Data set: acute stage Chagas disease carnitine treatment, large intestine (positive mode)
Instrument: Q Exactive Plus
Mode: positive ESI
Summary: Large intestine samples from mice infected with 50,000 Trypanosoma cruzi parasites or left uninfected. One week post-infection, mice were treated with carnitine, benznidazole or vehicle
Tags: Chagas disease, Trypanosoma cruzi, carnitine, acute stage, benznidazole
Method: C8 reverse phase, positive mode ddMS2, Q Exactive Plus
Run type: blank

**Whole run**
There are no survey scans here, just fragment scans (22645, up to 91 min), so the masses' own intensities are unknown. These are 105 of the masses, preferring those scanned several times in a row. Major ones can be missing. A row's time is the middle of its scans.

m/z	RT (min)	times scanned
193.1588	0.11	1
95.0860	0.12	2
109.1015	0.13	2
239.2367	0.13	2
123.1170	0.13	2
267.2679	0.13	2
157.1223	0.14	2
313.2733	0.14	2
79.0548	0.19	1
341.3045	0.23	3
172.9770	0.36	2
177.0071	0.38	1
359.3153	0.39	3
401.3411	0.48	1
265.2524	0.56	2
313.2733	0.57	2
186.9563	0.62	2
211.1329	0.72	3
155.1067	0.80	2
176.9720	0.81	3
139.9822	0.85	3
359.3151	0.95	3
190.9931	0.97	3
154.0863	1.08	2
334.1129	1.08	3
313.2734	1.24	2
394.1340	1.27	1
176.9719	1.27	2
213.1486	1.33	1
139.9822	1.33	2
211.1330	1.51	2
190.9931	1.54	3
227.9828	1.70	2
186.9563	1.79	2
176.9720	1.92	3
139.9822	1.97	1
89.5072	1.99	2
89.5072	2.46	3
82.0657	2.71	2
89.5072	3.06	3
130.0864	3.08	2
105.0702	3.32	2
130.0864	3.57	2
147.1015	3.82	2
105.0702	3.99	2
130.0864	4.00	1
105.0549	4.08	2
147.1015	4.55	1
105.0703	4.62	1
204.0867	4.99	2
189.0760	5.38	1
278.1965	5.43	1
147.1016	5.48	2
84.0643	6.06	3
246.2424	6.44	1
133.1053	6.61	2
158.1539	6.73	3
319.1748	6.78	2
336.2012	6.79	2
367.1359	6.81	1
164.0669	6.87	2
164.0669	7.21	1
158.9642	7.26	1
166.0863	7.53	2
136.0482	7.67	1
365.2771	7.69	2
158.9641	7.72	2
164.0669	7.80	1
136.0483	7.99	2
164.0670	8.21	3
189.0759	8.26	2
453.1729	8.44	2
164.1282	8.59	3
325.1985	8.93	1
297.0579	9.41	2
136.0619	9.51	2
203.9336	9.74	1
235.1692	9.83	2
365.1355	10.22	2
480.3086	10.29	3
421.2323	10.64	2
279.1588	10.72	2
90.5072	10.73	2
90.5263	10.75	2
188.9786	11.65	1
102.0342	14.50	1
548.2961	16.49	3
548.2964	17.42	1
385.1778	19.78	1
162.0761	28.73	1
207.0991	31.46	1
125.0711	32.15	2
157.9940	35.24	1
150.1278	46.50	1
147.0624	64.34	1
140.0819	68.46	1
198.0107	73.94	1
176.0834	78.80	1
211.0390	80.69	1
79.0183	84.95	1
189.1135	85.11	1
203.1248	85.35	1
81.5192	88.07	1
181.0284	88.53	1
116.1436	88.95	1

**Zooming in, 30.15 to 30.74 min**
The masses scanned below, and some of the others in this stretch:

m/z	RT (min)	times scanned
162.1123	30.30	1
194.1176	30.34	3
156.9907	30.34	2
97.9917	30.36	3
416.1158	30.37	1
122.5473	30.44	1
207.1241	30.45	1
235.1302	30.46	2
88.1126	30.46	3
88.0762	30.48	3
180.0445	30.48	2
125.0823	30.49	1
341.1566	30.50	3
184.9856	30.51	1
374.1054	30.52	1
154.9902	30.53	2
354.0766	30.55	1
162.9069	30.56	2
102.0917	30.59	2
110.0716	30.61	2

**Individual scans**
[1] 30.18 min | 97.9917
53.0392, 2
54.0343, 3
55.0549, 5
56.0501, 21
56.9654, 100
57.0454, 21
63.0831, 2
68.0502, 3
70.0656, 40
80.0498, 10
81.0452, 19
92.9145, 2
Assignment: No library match. Formula: undetermined.

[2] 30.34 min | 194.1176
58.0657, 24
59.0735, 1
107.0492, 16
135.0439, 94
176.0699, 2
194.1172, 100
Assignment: Tentatively (4-carboxyphenyl)methyl-trimethylazanium, C[N+](C)(C)Cc1ccc(C(=O)O)cc1 (C11H16NO2, [M]+). Confidence 0.58.
Candidates for C11H16NO2 [M]+, with the chance of each:
  (4-carboxyphenyl)methyl-trimethylazanium, C[N+](C)(C)Cc1ccc(C(=O)O)cc1 58%
  (3-carboxyphenyl)methyl-trimethylazanium, C[N+](C)(C)Cc1cccc(C(=O)O)c1 6%
  none of these 36%

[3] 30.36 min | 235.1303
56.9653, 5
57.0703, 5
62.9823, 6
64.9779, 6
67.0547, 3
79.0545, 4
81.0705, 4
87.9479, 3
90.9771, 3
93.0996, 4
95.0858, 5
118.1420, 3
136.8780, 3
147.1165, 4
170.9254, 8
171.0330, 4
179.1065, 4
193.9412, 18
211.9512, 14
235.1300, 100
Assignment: Fragments: 179.1065 C11H15O2+, 95.0858 C7H11+, 57.0703 C4H9+. Best ion formula, uncertain: C12H20NaO3+.

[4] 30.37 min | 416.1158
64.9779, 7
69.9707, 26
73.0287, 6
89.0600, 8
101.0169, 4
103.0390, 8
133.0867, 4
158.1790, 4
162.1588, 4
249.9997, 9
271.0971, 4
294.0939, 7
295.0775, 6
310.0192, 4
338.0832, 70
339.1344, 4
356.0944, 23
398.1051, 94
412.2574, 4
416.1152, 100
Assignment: Ion C15H23NNaO11+, likely [M+Na]+ of C15H23NO11; structure open. Confidence 0.73.
Candidates for C15H23NO11 [M+Na]+, with the chance of each:
  CC(=O)NC1C(O)CC(O)(C(=O)O)OC1C(OC(C)=O)C(O)COC(C)=O 13%
  CC(=O)NC1C(O)CC(O)(C(=O)O)OC1C(O)C(COC(C)=O)OC(C)=O 8%
  CC(=O)NC(C(O)CC(=O)C(=O)O)C(O)C(OC(C)=O)C(O)COC(C)=O 4%
  CC(=O)NC1C(OC(C)=O)CC(O)(C(=O)O)OC1C(O)C(O)COC(C)=O (in silico) 3%
  none of these 72%

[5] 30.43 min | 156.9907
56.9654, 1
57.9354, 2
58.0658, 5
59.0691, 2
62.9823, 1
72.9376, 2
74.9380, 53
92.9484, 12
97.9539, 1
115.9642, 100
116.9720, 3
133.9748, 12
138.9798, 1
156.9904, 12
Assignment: Reads as inorganic or metal-containing ion. Confidence 0.80.

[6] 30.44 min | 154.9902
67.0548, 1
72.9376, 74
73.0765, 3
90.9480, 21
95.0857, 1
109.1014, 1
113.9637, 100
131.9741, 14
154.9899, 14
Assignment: Reads as inorganic or metal-containing ion. Confidence 0.80.

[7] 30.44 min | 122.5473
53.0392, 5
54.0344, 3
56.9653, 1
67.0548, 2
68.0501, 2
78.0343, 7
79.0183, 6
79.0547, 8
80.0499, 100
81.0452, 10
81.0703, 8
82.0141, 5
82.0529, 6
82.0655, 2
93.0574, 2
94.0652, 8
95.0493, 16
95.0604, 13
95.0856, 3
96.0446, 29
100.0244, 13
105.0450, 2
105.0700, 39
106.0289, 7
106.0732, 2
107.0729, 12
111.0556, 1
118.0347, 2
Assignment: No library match. Formula: undetermined.

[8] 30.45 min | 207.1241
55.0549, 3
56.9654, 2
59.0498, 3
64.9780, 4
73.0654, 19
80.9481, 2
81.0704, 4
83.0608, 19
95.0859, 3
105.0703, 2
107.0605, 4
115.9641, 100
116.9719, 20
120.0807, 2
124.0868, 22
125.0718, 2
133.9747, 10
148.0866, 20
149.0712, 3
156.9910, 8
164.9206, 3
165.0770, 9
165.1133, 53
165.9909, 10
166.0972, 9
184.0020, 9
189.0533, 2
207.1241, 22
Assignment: Peaks explained: 166.0972 C8H12N3O+, 165.1133 C8H13N4+, 148.0866 C8H10N3+, 124.0868 C6H10N3+, 83.0608 C4H7N2+, 73.0654 C4H9O+. Ion formula C10H15N4O+; adduct and structure open.

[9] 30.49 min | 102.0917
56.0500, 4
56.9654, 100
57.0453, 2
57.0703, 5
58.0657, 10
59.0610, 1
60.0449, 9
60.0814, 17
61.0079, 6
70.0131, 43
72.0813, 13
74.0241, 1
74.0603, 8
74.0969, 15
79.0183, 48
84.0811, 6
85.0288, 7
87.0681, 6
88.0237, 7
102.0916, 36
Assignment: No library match. Formula: undetermined. Precursor loses CO to 74.0969, CH2O to 72.0813, C2H2O to 60.0814. Small ions: 84.0811 C5H10N+, 74.0969 C4H12N+, 74.0603 C3H8NO+, 57.0703 C4H9+.

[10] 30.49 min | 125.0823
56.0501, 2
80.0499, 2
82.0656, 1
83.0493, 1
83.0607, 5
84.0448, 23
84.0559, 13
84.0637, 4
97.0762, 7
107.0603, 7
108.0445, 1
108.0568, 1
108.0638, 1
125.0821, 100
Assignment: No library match. Formula: undetermined. Small ions: 97.0762 C5H9N2+, 84.0559 C3H6N3+, 84.0448 C4H6NO+, 83.0607 C4H7N2+, 80.0499 C5H6N+. Often a marker: 84.0448 (glutamate or glutamine fragment); isomers are possible.

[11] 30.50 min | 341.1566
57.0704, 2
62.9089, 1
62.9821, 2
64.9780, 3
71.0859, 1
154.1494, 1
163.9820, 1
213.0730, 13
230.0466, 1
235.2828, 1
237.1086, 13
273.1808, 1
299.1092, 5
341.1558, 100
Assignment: Ion C15H26NaO7+, likely [M+Na]+ of C15H26O7; structure open. Confidence 0.96.
Candidates for C15H26O7 [M+Na]+, with the chance of each:
  CC(O)CC(=O)OC(C)CC(=O)OC(C)CC(=O)OC(C)C (in silico) 8%
  tripropyl 2-hydroxypropane-1,2,3-tricarboxylate, CCCOC(=O)CC(O)(CC(=O)OCCC)C(=O)OCCC 3%
  none of these 89%

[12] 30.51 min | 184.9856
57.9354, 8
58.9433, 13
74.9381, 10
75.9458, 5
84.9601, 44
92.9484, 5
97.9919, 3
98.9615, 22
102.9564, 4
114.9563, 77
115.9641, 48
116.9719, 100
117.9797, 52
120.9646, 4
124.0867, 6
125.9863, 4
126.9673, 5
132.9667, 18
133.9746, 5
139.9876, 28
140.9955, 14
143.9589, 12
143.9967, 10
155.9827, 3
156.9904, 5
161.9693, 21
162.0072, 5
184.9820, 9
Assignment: Reads as inorganic or metal-containing ion. Confidence 0.80.

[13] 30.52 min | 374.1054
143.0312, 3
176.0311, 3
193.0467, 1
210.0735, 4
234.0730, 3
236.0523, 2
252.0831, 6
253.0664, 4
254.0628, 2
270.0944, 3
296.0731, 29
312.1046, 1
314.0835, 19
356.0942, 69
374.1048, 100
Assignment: Ion C13H21NNaO10+, likely [M+Na]+ of C13H21NO10; structure open.

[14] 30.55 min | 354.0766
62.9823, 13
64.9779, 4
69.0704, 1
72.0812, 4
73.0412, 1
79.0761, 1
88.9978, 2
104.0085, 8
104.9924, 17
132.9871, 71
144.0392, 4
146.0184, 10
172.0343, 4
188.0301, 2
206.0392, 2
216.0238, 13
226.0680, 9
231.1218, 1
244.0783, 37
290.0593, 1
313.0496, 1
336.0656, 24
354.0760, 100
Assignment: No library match. Formula: undetermined. Precursor loses H2O to 336.0656. Small ions: 72.0812 C4H10N+.

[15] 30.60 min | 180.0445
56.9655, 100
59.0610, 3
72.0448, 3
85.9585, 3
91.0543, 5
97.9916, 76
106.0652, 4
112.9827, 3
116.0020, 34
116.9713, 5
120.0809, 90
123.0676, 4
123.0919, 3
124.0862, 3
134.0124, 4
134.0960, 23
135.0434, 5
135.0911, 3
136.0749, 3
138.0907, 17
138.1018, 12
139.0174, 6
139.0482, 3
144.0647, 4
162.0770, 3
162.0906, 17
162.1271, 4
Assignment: Reads as calcium adduct ion (CaC6H10N3O+). Confidence 0.77.

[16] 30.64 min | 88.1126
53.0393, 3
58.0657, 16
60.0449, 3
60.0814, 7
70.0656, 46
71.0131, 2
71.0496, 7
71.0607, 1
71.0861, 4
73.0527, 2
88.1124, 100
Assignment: Ion C5H14N+, likely [M+H]+ of C5H13N; structure open.

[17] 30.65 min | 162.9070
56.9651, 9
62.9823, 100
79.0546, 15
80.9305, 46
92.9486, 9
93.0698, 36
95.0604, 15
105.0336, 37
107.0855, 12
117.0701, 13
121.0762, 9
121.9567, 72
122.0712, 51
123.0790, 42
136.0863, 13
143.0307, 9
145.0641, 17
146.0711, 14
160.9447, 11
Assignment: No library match. Formula: undetermined.

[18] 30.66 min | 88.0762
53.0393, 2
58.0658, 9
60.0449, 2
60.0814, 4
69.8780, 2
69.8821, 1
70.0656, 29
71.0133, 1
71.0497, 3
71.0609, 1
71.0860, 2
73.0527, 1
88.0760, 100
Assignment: Peaks explained: 71.0497 C4H7O+, 70.0656 C4H8N+, 60.0814 C3H10N+, 60.0449 C2H6NO+, 58.0658 C3H8N+, 53.0393 C4H5+. Ion C4H10NO+, likely [M+H]+ of C4H9NO; structure open. Confidence 0.82.
Candidates for C4H9NO [M+H]+, with the chance of each:
  2-methylazetidin-2-ol, CC1(O)CCN1 7%
  3-aminobut-3-en-2-ol, C=C(N)C(C)O 5%
  1-imino-2-methylpropan-2-ol, CC(C)(O)C=N 3%
  none of these 85%

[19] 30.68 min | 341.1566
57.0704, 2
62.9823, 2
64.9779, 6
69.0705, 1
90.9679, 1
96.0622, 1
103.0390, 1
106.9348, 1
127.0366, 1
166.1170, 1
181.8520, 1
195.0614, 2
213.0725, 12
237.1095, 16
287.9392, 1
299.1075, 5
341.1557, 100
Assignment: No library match. Formula: undetermined. Small ions: 103.0390 C4H7O3+, 57.0704 C4H9+.

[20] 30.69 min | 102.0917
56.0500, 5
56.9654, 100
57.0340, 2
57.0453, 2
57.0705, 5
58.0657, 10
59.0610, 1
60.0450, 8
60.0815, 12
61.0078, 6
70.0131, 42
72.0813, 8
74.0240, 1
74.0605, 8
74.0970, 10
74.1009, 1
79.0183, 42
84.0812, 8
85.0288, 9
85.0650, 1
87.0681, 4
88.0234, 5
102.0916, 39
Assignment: Best ion formula, uncertain: C5H12NO+. Some main peaks are unassigned, so the spectrum may be mixed.

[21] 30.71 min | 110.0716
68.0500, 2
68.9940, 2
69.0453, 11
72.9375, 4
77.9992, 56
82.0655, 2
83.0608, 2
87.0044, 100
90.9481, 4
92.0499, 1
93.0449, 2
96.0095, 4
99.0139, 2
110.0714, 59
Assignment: Ion C5H8N3+, likely [M+H]+ of C5H7N3; structure open. Some main peaks are unassigned, so the spectrum may be mixed.

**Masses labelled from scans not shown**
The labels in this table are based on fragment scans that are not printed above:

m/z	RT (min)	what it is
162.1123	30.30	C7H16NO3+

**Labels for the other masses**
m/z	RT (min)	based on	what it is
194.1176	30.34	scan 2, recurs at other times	tentatively (4-carboxyphenyl)methyl-trimethylazanium, C11H16NO2 [M]+, usually a lab contaminant (perhaps background, or a peak's tail)
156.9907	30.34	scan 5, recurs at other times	probably an inorganic or metal-containing ion (perhaps background, or a peak's tail)
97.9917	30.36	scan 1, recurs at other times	unknown (perhaps background, or a peak's tail)
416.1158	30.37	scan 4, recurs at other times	probably C15H23NO11 [M+Na]+ (perhaps background, or a peak's tail)
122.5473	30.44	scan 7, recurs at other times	unknown (perhaps background, or a peak's tail)
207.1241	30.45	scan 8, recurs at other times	probably C10H15N4O+ (perhaps background, or a peak's tail)
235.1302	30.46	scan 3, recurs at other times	tentatively C12H20NaO3+ (perhaps background, or a peak's tail)
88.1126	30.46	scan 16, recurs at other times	probably C5H13N [M+H]+ (perhaps background, or a peak's tail)
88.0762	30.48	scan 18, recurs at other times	probably C4H9NO [M+H]+ (perhaps background, or a peak's tail)
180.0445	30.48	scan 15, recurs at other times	probably a calcium adduct ion (perhaps background, or a peak's tail)
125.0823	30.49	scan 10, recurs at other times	unknown (perhaps background, or a peak's tail)
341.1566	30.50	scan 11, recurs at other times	probably C15H26O7 [M+Na]+ (perhaps background, or a peak's tail)
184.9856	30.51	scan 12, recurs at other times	probably an inorganic or metal-containing ion (perhaps background, or a peak's tail)
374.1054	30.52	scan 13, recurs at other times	probably C13H21NO10 [M+Na]+ (perhaps background, or a peak's tail)
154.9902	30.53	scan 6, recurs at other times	probably an inorganic or metal-containing ion (perhaps background, or a peak's tail)
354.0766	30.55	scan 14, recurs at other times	unknown (perhaps background, or a peak's tail)
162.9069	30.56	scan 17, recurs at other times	unknown (perhaps background, or a peak's tail)
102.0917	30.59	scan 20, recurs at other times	tentatively C5H12NO+ (the spectrum may be mixed) (perhaps background, or a peak's tail)
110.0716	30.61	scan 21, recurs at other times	probably C5H7N3 [M+H]+ (the spectrum may be mixed) (perhaps background, or a peak's tail)